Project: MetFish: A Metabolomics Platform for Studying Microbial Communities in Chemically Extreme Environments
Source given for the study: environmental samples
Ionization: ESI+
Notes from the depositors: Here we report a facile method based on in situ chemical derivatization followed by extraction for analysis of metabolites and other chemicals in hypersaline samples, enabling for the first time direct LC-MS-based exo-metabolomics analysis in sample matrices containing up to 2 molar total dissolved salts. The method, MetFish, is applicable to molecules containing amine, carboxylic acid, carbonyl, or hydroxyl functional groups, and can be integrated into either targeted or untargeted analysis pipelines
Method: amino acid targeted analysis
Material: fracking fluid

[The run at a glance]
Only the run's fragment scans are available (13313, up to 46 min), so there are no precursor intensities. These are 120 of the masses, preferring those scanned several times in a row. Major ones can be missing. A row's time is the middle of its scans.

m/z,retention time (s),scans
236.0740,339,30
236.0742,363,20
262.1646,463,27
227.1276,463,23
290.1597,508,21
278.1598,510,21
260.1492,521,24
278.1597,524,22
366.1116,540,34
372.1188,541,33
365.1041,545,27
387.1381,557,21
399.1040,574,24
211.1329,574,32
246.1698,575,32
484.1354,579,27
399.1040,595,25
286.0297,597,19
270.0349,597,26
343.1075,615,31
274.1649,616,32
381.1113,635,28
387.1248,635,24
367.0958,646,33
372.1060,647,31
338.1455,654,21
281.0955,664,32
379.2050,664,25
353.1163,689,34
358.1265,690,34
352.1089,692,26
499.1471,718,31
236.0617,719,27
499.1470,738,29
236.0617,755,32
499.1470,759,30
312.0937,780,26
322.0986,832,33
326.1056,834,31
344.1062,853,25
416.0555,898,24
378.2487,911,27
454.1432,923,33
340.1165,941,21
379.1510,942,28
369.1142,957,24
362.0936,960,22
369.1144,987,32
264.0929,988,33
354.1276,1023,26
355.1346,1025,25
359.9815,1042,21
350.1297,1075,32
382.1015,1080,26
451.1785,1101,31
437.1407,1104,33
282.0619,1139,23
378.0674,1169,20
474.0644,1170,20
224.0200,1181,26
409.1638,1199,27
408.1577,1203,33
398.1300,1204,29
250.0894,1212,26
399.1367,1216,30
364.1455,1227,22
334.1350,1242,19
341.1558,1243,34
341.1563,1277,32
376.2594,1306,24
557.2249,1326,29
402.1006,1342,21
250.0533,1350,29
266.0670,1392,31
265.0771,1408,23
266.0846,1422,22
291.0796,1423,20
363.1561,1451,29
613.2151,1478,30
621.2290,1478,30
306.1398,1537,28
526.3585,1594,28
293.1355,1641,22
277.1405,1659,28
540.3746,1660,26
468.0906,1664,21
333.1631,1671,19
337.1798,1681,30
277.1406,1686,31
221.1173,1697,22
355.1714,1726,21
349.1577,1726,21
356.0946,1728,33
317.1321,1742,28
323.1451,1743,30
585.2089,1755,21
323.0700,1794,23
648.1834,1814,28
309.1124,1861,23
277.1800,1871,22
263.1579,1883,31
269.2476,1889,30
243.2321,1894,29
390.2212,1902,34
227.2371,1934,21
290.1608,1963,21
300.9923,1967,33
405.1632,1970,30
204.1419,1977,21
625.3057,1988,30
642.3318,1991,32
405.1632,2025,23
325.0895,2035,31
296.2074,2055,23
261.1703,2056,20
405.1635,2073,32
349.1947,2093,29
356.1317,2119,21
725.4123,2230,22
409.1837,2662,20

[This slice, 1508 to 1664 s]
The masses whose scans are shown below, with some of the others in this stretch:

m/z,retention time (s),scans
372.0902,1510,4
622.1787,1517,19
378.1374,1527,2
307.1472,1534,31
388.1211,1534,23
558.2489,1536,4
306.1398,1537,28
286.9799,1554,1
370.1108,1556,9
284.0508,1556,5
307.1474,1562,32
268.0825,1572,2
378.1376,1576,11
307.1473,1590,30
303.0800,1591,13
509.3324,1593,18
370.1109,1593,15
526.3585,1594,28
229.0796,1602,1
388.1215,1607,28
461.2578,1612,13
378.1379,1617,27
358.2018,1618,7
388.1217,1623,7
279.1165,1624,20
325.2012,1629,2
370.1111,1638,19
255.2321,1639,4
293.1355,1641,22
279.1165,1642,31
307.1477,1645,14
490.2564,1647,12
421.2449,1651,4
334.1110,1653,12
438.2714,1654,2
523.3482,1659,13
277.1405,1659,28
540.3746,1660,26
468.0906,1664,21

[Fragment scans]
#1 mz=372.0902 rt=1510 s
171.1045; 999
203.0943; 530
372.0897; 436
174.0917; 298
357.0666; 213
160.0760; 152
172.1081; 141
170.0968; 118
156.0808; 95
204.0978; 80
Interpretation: Assigned product ions: 174.0917 C11H12NO+, 160.0760 C10H10NO+, 156.0808 C11H10N+. Best ion formula, uncertain: C15H22N3O2S3+.

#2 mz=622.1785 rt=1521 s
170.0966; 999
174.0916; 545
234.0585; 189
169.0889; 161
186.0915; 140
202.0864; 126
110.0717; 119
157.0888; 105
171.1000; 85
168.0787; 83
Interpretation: Fragment formulas: 234.0585 C12H12NO2S+, 186.0915 C12H12NO+, 174.0916 C11H12NO+. Tentatively CN(C)c1cccc2c(S(=O)(=O)NC(Cc3cn(S(=O)(=O)c4cccc5c(N(C)C)cccc45)cn3)C(=O)O)cccc12 or a related isomer (C30H31N5O6S2, [M+H]+).
Chance of each structure for C30H31N5O6S2 [M+H]+:
  CN(C)c1cccc2c(S(=O)(=O)NC(Cc3cn(S(=O)(=O)c4cccc5c(N(C)C)cccc45)cn3)C(=O)O)cccc12: 0.35
  CN(C)c1cccc2c(S(=O)(=O)N(C(Cc3cnc[nH]3)C(=O)O)S(=O)(=O)c3cccc4c(N(C)C)cccc34)cccc12: 0.06
  something else: 0.59

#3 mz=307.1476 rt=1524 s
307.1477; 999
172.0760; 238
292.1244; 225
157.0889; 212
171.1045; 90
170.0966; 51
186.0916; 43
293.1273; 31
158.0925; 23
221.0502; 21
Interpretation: Fragment formulas: 186.0916 C12H12NO+, 172.0760 C11H10NO+. Ion C16H23N2O2S+, likely [M+H]+ of C16H22N2O2S; structure open.

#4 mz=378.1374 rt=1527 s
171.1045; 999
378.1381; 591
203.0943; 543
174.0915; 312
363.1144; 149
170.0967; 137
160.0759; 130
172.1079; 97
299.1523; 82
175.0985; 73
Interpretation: Fragment formulas: 174.0915 C11H12NO+, 160.0759 C10H10NO+. Best ion formula, uncertain: C19H24NO5S+.

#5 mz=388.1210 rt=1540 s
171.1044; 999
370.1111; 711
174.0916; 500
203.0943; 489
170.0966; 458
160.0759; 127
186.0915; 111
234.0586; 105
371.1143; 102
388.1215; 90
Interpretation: Neutral losses: H2O to 370.1111. Best ion formula, uncertain: C20H22NO5S+. Another ion of the same compound would help confirm this.

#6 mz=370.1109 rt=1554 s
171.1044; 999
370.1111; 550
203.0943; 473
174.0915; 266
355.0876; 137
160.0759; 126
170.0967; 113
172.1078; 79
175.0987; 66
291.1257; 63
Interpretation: Fragments: 174.0915 C11H12NO+, 160.0759 C10H10NO+. Tentatively (4-acetylphenyl) 5-(dimethylamino)naphthalene-1-sulfonate, CC(=O)c1ccc(OS(=O)(=O)c2cccc3c(N(C)C)cccc23)cc1 or a related isomer (C20H19NO4S, [M+H]+). Likely class: Naphthalenes.
Chance of each structure for C20H19NO4S [M+H]+:
  (4-acetylphenyl) 5-(dimethylamino)naphthalene-1-sulfonate, CC(=O)c1ccc(OS(=O)(=O)c2cccc3c(N(C)C)cccc23)cc1: 0.39
  CC(=O)c1cccc(OS(=O)(=O)c2cccc3c(N(C)C)cccc23)c1 (in silico): 0.03
  something else: 0.58

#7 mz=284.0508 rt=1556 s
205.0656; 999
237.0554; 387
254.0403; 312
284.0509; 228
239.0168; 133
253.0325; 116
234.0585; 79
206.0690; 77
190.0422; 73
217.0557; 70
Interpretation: Reads as metal adduct ion.

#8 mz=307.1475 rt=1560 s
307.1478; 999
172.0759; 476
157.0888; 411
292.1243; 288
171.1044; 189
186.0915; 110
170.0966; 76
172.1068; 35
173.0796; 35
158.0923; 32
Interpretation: Fragments: 186.0915 C12H12NO+, 172.0759 C11H10NO+. Ion C16H23N2O2S+, likely [M+H]+ of C16H22N2O2S; structure open.

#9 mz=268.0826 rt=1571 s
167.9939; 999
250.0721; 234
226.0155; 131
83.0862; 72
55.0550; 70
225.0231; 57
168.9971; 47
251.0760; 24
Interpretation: Neutral losses: H2O to 250.0721. Fragments: 250.0721 C13H16NS2+, 167.9939 C7H6NS2+, 83.0862 C6H11+, 55.0550 C4H7+. Ion C13H18NOS2+, likely [M+H]+ of C13H17NOS2; structure open. Likely class: Benzothiazoles.
Chance of each structure for C13H17NOS2 [M+H]+:
  3-(1,3-benzothiazol-2-ylsulfanylmethyl)pentan-3-ol, CCC(O)(CC)CSc1nc2ccccc2s1: 0.23
  1-(1,3-benzothiazol-2-ylsulfanyl)-2,3-dimethylbutan-2-ol, CC(C)C(C)(O)CSc1nc2ccccc2s1: 0.16
  something else: 0.61

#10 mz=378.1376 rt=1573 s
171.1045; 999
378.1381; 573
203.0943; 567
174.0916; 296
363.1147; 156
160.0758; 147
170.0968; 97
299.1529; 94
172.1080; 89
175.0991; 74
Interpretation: Peaks explained: 174.0916 C11H12NO+, 160.0758 C10H10NO+. Best ion formula, uncertain: C19H24NO5S+.

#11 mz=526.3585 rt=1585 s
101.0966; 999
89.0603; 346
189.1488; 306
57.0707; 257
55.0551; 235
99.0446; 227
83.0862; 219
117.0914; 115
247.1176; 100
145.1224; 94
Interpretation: Fragment formulas: 189.1488 C10H21O3+, 101.0966 C6H13O+, 89.0603 C4H9O2+. Tentatively bis[2-[2-(2-butoxyethoxy)ethoxy]ethyl] pentanedioate, CCCCOCCOCCOCCOC(=O)CCCC(=O)OCCOCCOCCOCCCC or a related isomer (C25H48O10, [M+NH4]+).
Chance of each structure for C25H48O10 [M+NH4]+:
  bis[2-[2-(2-butoxyethoxy)ethoxy]ethyl] pentanedioate, CCCCOCCOCCOCCOC(=O)CCCC(=O)OCCOCCOCCOCCCC: 0.18
  CCCCOCCOCCOCCOC(=O)CCC(CCOCCOCCOCCCC)C(=O)O: 0.03
  something else: 0.79

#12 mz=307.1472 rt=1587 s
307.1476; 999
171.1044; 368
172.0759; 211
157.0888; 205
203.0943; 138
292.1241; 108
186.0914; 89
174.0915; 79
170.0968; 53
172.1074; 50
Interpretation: Ion C16H23N2O2S+, likely [M+H]+ of C16H22N2O2S; structure open.

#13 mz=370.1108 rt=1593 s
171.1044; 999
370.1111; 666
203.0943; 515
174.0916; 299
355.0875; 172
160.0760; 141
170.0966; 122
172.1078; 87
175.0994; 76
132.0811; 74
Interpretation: Assigned ions: 174.0916 C11H12NO+, 160.0760 C10H10NO+, 132.0811 C9H10N+. Tentatively (4-acetylphenyl) 5-(dimethylamino)naphthalene-1-sulfonate, CC(=O)c1ccc(OS(=O)(=O)c2cccc3c(N(C)C)cccc23)cc1 or a related isomer (C20H19NO4S, [M+H]+).
Chance of each structure for C20H19NO4S [M+H]+:
  (4-acetylphenyl) 5-(dimethylamino)naphthalene-1-sulfonate, CC(=O)c1ccc(OS(=O)(=O)c2cccc3c(N(C)C)cccc23)cc1: 0.39
  CC(=O)c1cccc(OS(=O)(=O)c2cccc3c(N(C)C)cccc23)c1 (in silico): 0.03
  something else: 0.58

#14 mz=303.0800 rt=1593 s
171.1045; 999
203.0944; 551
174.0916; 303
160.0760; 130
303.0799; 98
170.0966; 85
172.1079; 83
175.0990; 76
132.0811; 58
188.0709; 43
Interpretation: Ion C15H15N2O3S+, likely [M+H]+ of C15H14N2O3S; structure open.

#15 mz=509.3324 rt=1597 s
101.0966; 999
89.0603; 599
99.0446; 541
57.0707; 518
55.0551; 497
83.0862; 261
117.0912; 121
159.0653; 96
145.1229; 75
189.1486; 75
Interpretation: Elutes with scan 11, and the two masses fit one molecule, C25H48O10, as [M+NH4]+ there and [M+H]+ here. Assigned product ions: 101.0966 C6H13O+, 99.0446 C5H7O2+, 89.0603 C4H9O2+, 57.0707 C4H9+. Tentatively bis[2-[2-(2-butoxyethoxy)ethoxy]ethyl] pentanedioate, CCCCOCCOCCOCCOC(=O)CCCC(=O)OCCOCCOCCOCCCC or a related isomer (C25H48O10, [M+H]+).
Chance of each structure for C25H48O10 [M+H]+:
  bis[2-[2-(2-butoxyethoxy)ethoxy]ethyl] pentanedioate, CCCCOCCOCCOCCOC(=O)CCCC(=O)OCCOCCOCCOCCCC: 0.31
  CCCCOCCOCCOCCOC(=O)CC(C)C(=O)OCCOCCOCCOCCCC (in silico): 0.03
  something else: 0.66

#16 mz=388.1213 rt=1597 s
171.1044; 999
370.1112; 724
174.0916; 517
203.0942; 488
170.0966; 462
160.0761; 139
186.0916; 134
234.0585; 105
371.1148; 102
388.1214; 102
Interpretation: Neutral losses: H2O to 370.1112. Best ion formula, uncertain: C20H22NO5S+. Another ion of the same compound would help confirm this.

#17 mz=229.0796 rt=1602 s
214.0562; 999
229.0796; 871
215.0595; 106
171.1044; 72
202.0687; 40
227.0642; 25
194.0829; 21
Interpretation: Ion C13H13N2S+, likely [M+H]+ of C13H12N2S; structure open. Likely class: Naphthalenes.
Chance of each structure for C13H12N2S [M+H]+:
  [4-(dimethylamino)naphthalen-1-yl] thiocyanate, CN(C)c1ccc(SC#N)c2ccccc12: 0.10
  something else: 0.90

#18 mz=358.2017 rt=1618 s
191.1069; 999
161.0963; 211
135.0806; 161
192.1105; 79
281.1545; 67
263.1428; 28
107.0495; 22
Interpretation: Bisphenol A diglycidyl ether, C21H24O4, [M+NH4]+, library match (level 2). SMILES CC(C)(c1ccc(OCC2CO2)cc1)c1ccc(OCC2CO2)cc1

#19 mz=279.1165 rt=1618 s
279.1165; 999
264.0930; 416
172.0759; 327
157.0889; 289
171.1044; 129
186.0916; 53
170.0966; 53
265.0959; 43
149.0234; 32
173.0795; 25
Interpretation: Fragment formulas: 186.0916 C12H12NO+, 172.0759 C11H10NO+. Tentatively 5-(dimethylamino)-N,N-dimethylnaphthalene-1-sulfonamide, CN(C)c1cccc2c(S(=O)(=O)N(C)C)cccc12 or a related isomer (C14H18N2O2S, [M+H]+).
Chance of each structure for C14H18N2O2S [M+H]+:
  5-(dimethylamino)-N,N-dimethylnaphthalene-1-sulfonamide, CN(C)c1cccc2c(S(=O)(=O)N(C)C)cccc12: 0.18
  5-(dimethylamino)-N-ethylnaphthalene-1-sulfonamide, CCNS(=O)(=O)c1cccc2c(N(C)C)cccc12: 0.18
  something else: 0.64

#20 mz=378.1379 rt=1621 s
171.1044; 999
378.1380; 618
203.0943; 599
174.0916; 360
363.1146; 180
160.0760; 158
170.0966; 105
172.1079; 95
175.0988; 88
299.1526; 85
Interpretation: Fragments: 174.0916 C11H12NO+, 160.0760 C10H10NO+. Best ion formula, uncertain: C19H24NO5S+.

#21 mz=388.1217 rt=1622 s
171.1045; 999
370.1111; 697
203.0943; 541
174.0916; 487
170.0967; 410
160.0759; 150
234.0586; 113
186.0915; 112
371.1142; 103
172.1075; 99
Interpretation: Ion formula C20H22NO5S+; adduct and structure open. Another ion of the same compound would help confirm this.

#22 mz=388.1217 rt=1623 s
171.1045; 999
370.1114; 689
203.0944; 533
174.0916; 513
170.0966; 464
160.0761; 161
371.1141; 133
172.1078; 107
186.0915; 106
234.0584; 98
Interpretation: Ion formula C20H22NO5S+; adduct and structure open. Another ion of the same compound would help confirm this.

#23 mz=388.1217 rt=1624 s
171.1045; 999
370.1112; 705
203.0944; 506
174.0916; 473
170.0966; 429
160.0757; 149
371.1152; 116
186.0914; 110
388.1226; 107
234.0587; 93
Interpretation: Ion formula C20H22NO5S+; adduct and structure open. Another ion of the same compound would help confirm this.

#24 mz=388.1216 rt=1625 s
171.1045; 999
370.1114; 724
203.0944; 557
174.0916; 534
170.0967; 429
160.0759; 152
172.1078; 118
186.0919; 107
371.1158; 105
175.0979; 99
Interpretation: Ion formula C20H22NO5S+; adduct and structure open. Another ion of the same compound would help confirm this.

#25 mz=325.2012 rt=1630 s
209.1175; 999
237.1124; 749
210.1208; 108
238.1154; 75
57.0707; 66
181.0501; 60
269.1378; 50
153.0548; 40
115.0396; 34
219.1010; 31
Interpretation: Ion C18H29O5+, likely [M+H]+ of C18H28O5; structure open.

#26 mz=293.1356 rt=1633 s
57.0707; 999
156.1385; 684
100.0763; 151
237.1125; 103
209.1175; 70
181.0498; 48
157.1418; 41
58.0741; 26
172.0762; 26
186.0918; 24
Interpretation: Fragments with one fitting formula: 100.0763 C5H10NO+. No confident formula. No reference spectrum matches.

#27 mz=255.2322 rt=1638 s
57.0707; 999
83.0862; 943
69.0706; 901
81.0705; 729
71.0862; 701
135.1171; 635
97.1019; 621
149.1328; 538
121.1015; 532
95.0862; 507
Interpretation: Fragment formulas: 135.1171 C10H15+, 83.0862 C6H11+, 81.0705 C6H9+, 71.0862 C5H11+, 69.0706 C5H9+, 57.0707 C4H9+. Ion formula C16H31O2+; adduct and structure open. Likely class: Fatty Acyls.

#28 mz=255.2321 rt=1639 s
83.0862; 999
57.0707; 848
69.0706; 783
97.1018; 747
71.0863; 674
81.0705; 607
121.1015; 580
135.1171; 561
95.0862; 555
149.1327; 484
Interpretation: Assigned ions: 83.0862 C6H11+, 69.0706 C5H9+, 57.0707 C4H9+. Ion formula C16H31O2+; adduct and structure open.

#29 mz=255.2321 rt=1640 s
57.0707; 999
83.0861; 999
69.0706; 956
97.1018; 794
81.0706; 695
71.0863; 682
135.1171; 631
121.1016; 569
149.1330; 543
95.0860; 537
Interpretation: Assigned product ions: 83.0861 C6H11+, 69.0706 C5H9+, 57.0707 C4H9+. Ion formula C16H31O2+; adduct and structure open.

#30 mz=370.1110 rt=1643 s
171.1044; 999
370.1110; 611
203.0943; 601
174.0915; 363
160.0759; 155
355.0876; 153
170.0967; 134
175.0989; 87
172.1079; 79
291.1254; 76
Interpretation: Fragment formulas: 174.0915 C11H12NO+, 160.0759 C10H10NO+. Tentatively (4-acetylphenyl) 5-(dimethylamino)naphthalene-1-sulfonate, CC(=O)c1ccc(OS(=O)(=O)c2cccc3c(N(C)C)cccc23)cc1 or a related isomer (C20H19NO4S, [M+H]+).
Chance of each structure for C20H19NO4S [M+H]+:
  (4-acetylphenyl) 5-(dimethylamino)naphthalene-1-sulfonate, CC(=O)c1ccc(OS(=O)(=O)c2cccc3c(N(C)C)cccc23)cc1: 0.39
  CC(=O)c1cccc(OS(=O)(=O)c2cccc3c(N(C)C)cccc23)c1 (in silico): 0.03
  something else: 0.58

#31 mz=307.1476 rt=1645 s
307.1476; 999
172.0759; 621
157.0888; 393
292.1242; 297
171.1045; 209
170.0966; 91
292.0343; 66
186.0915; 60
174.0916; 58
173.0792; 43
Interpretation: Assigned product ions: 186.0915 C12H12NO+, 172.0759 C11H10NO+. Ion C16H23N2O2S+, likely [M+H]+ of C16H22N2O2S; structure open.

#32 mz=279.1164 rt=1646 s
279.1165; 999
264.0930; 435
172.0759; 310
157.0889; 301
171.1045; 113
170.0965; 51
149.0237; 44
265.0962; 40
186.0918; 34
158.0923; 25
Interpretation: Peaks explained: 186.0918 C12H12NO+, 172.0759 C11H10NO+. Tentatively 5-(dimethylamino)-N,N-dimethylnaphthalene-1-sulfonamide, CN(C)c1cccc2c(S(=O)(=O)N(C)C)cccc12 or a related isomer (C14H18N2O2S, [M+H]+).
Chance of each structure for C14H18N2O2S [M+H]+:
  5-(dimethylamino)-N,N-dimethylnaphthalene-1-sulfonamide, CN(C)c1cccc2c(S(=O)(=O)N(C)C)cccc12: 0.18
  5-(dimethylamino)-N-ethylnaphthalene-1-sulfonamide, CCNS(=O)(=O)c1cccc2c(N(C)C)cccc12: 0.18
  something else: 0.64

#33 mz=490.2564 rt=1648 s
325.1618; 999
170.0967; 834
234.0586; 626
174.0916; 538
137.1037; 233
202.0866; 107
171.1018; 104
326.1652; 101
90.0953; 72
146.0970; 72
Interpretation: Fragments with one fitting formula: 174.0916 C11H12NO+, 146.0970 C10H12N+. No confident formula. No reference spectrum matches.

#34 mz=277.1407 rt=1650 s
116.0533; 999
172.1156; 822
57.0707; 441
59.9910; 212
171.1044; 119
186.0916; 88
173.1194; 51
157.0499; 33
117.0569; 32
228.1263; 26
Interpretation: Fragments: 172.1156 C9H18NS+, 116.0533 C5H10NS+. Ion C12H25N2OS2+, likely [M+H]+ of C12H24N2OS2; structure open.
Chance of each structure for C12H24N2OS2 [M+H]+:
  CCCCN(CCCC)C(=S)SC(=O)N(C)C (in silico): 0.10
  something else: 0.90

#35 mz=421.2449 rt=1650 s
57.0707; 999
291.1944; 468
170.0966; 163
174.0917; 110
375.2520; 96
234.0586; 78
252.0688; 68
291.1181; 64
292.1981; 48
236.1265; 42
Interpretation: Fragments: 174.0917 C11H12NO+, 57.0707 C4H9+. Ion C21H33N4O5+, likely [M+H]+ of C21H32N4O5; structure open.
Chance of each structure for C21H32N4O5 [M+H]+:
  CC(C)(C)C(=O)Nc1cc(NC(=O)C(C)(C)C)c([N+](=O)[O-])cc1NC(=O)C(C)(C)C (in silico): 0.20
  something else: 0.80

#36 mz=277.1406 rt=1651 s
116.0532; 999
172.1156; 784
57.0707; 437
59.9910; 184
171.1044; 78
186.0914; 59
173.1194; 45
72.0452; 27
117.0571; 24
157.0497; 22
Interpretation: Assigned product ions: 172.1156 C9H18NS+, 116.0532 C5H10NS+, 57.0707 C4H9+. Ion C12H25N2OS2+, likely [M+H]+ of C12H24N2OS2; structure open.
Chance of each structure for C12H24N2OS2 [M+H]+:
  CCCCN(CCCC)C(=S)SC(=O)N(C)C (in silico): 0.10
  something else: 0.90

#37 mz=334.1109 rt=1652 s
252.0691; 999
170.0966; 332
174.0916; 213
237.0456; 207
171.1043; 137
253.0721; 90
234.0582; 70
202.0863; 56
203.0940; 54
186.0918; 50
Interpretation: Reads as calcium adduct ion (CaC11H24N3O4S+).

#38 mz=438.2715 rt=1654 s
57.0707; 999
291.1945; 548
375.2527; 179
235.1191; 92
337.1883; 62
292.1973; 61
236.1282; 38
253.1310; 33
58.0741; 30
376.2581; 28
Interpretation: Comes out with scan 35, and together they fit one molecule, C21H32N4O5, as [M+H]+ there and [M+NH4]+ here. The ion is then C21H36N5O5+.
Chance of each structure for C21H32N4O5 [M+NH4]+:
  CC(C)(C)C(=O)Nc1cc(NC(=O)C(C)(C)C)c([N+](=O)[O-])cc1NC(=O)C(C)(C)C (in silico): 0.13
  something else: 0.87

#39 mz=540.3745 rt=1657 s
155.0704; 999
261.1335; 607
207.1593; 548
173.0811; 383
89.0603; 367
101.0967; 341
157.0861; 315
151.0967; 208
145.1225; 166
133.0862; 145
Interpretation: Peaks explained: 261.1335 C12H21O6+, 207.1593 C10H23O4+, 155.0704 C8H11O3+. Tentatively bis[2-[2-(2-butoxyethoxy)ethoxy]ethyl] hexanedioate, CCCCOCCOCCOCCOC(=O)CCCCC(=O)OCCOCCOCCOCCCC or a related isomer (C26H50O10, [M+NH4]+).
Chance of each structure for C26H50O10 [M+NH4]+:
  bis[2-[2-(2-butoxyethoxy)ethoxy]ethyl] hexanedioate, CCCCOCCOCCOCCOC(=O)CCCCC(=O)OCCOCCOCCOCCCC: 0.29
  something else: 0.71

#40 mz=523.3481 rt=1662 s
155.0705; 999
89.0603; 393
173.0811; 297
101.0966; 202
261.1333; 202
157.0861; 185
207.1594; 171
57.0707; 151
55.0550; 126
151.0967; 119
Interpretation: Appears at about the same time as scan 39, and together they fit one molecule, C26H50O10, as [M+NH4]+ there and [M+H]+ here. Peaks explained: 173.0811 C8H13O4+, 155.0705 C8H11O3+, 89.0603 C4H9O2+. Tentatively bis[2-[2-(2-butoxyethoxy)ethoxy]ethyl] hexanedioate, CCCCOCCOCCOCCOC(=O)CCCCC(=O)OCCOCCOCCOCCCC or a related isomer (C26H50O10, [M+H]+). Likely class: Organooxygen compounds.
Chance of each structure for C26H50O10 [M+H]+:
  bis[2-[2-(2-butoxyethoxy)ethoxy]ethyl] hexanedioate, CCCCOCCOCCOCCOC(=O)CCCCC(=O)OCCOCCOCCOCCCC: 0.44
  something else: 0.56

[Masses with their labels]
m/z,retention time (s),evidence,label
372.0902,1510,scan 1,tentatively C15H22N3O2S3+
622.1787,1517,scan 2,"tentatively CN(C)c1cccc2c(S(=O)(=O)NC(Cc3cn(S(=O)(=O)c4cccc5c(N(C)C)cccc45)cn3)C(=O)O)cccc12 or an isomer, C30H31N5O6S2 [M+H]+"
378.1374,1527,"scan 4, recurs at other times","tentatively C19H24NO5S+ (perhaps background, or a peak's tail)"
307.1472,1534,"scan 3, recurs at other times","probably C16H22N2O2S [M+H]+ (perhaps background, or a peak's tail)"
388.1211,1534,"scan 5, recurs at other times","tentatively C20H22NO5S+ (perhaps background, or a peak's tail)"
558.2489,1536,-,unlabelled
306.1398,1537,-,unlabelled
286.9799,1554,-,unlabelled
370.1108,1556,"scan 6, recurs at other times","tentatively (4-acetylphenyl) 5-(dimethylamino)naphthalene-1-sulfonate or an isomer, C20H19NO4S [M+H]+ (perhaps background, or a peak's tail)"
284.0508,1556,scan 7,probably a metal adduct ion
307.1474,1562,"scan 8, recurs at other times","probably C16H22N2O2S [M+H]+ (perhaps background, or a peak's tail)"
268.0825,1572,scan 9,probably C13H17NOS2 [M+H]+
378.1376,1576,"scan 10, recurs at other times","tentatively C19H24NO5S+ (perhaps background, or a peak's tail)"
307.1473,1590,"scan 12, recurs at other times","probably C16H22N2O2S [M+H]+ (perhaps background, or a peak's tail)"
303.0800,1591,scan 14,probably C15H14N2O3S [M+H]+
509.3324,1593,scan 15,"tentatively bis[2-[2-(2-butoxyethoxy)ethoxy]ethyl] pentanedioate or an isomer, C25H48O10 [M+H]+, usually a lab contaminant"
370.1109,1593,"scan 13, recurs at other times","tentatively (4-acetylphenyl) 5-(dimethylamino)naphthalene-1-sulfonate or an isomer, C20H19NO4S [M+H]+ (perhaps background, or a peak's tail)"
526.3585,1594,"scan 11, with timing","probably [M+NH4]+ of the molecule that gives 509.3324 (C25H48O10), usually a lab contaminant"
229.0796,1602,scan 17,probably C13H12N2S [M+H]+
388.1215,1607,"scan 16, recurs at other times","tentatively C20H22NO5S+ (perhaps background, or a peak's tail)"
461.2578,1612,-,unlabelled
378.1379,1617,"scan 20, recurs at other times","tentatively C19H24NO5S+ (perhaps background, or a peak's tail)"
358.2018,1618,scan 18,"putatively Bisphenol A diglycidyl ether, C21H24O4 [M+NH4]+, usually a lab contaminant"
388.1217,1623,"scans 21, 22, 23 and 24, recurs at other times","probably C20H22NO5S+ (perhaps background, or a peak's tail)"
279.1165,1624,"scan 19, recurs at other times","tentatively 5-(dimethylamino)-N,N-dimethylnaphthalene-1-sulfonamide or an isomer, C14H18N2O2S [M+H]+ (perhaps background, or a peak's tail)"
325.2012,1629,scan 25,probably C18H28O5 [M+H]+
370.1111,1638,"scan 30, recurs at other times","tentatively (4-acetylphenyl) 5-(dimethylamino)naphthalene-1-sulfonate or an isomer, C20H19NO4S [M+H]+ (perhaps background, or a peak's tail)"
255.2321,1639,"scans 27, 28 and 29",C16H31O2+
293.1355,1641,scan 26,unlabelled
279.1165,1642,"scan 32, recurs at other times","tentatively 5-(dimethylamino)-N,N-dimethylnaphthalene-1-sulfonamide or an isomer, C14H18N2O2S [M+H]+ (perhaps background, or a peak's tail)"
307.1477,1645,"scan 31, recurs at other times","probably C16H22N2O2S [M+H]+ (perhaps background, or a peak's tail)"
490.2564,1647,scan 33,unlabelled
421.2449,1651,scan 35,probably C21H32N4O5 [M+H]+
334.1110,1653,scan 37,probably a calcium adduct ion
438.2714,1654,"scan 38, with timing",probably [M+NH4]+ of the molecule that gives 421.2449 (C21H32N4O5)
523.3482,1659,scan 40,"tentatively bis[2-[2-(2-butoxyethoxy)ethoxy]ethyl] hexanedioate or an isomer, C26H50O10 [M+H]+, usually a lab contaminant"
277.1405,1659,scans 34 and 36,probably C12H24N2OS2 [M+H]+
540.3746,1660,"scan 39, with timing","probably [M+NH4]+ of the molecule that gives 523.3482 (C26H50O10), usually a lab contaminant"
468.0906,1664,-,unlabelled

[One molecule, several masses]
- At 1593 s, 2 masses probably come from one molecule, tentatively bis[2-[2-(2-butoxyethoxy)ethoxy]ethyl] pentanedioate or an isomer (C25H48O10), usually a lab contaminant: 509.3324 [M+H]+ and 526.3585 [M+NH4]+.
- At 1651 s, 2 masses probably come from one molecule, C21H32N4O5: 421.2449 [M+H]+ and 438.2714 [M+NH4]+.
- At 1659 s, 2 masses probably come from one molecule, tentatively bis[2-[2-(2-butoxyethoxy)ethoxy]ethyl] hexanedioate or an isomer (C26H50O10), usually a lab contaminant: 523.3482 [M+H]+ and 540.3746 [M+NH4]+.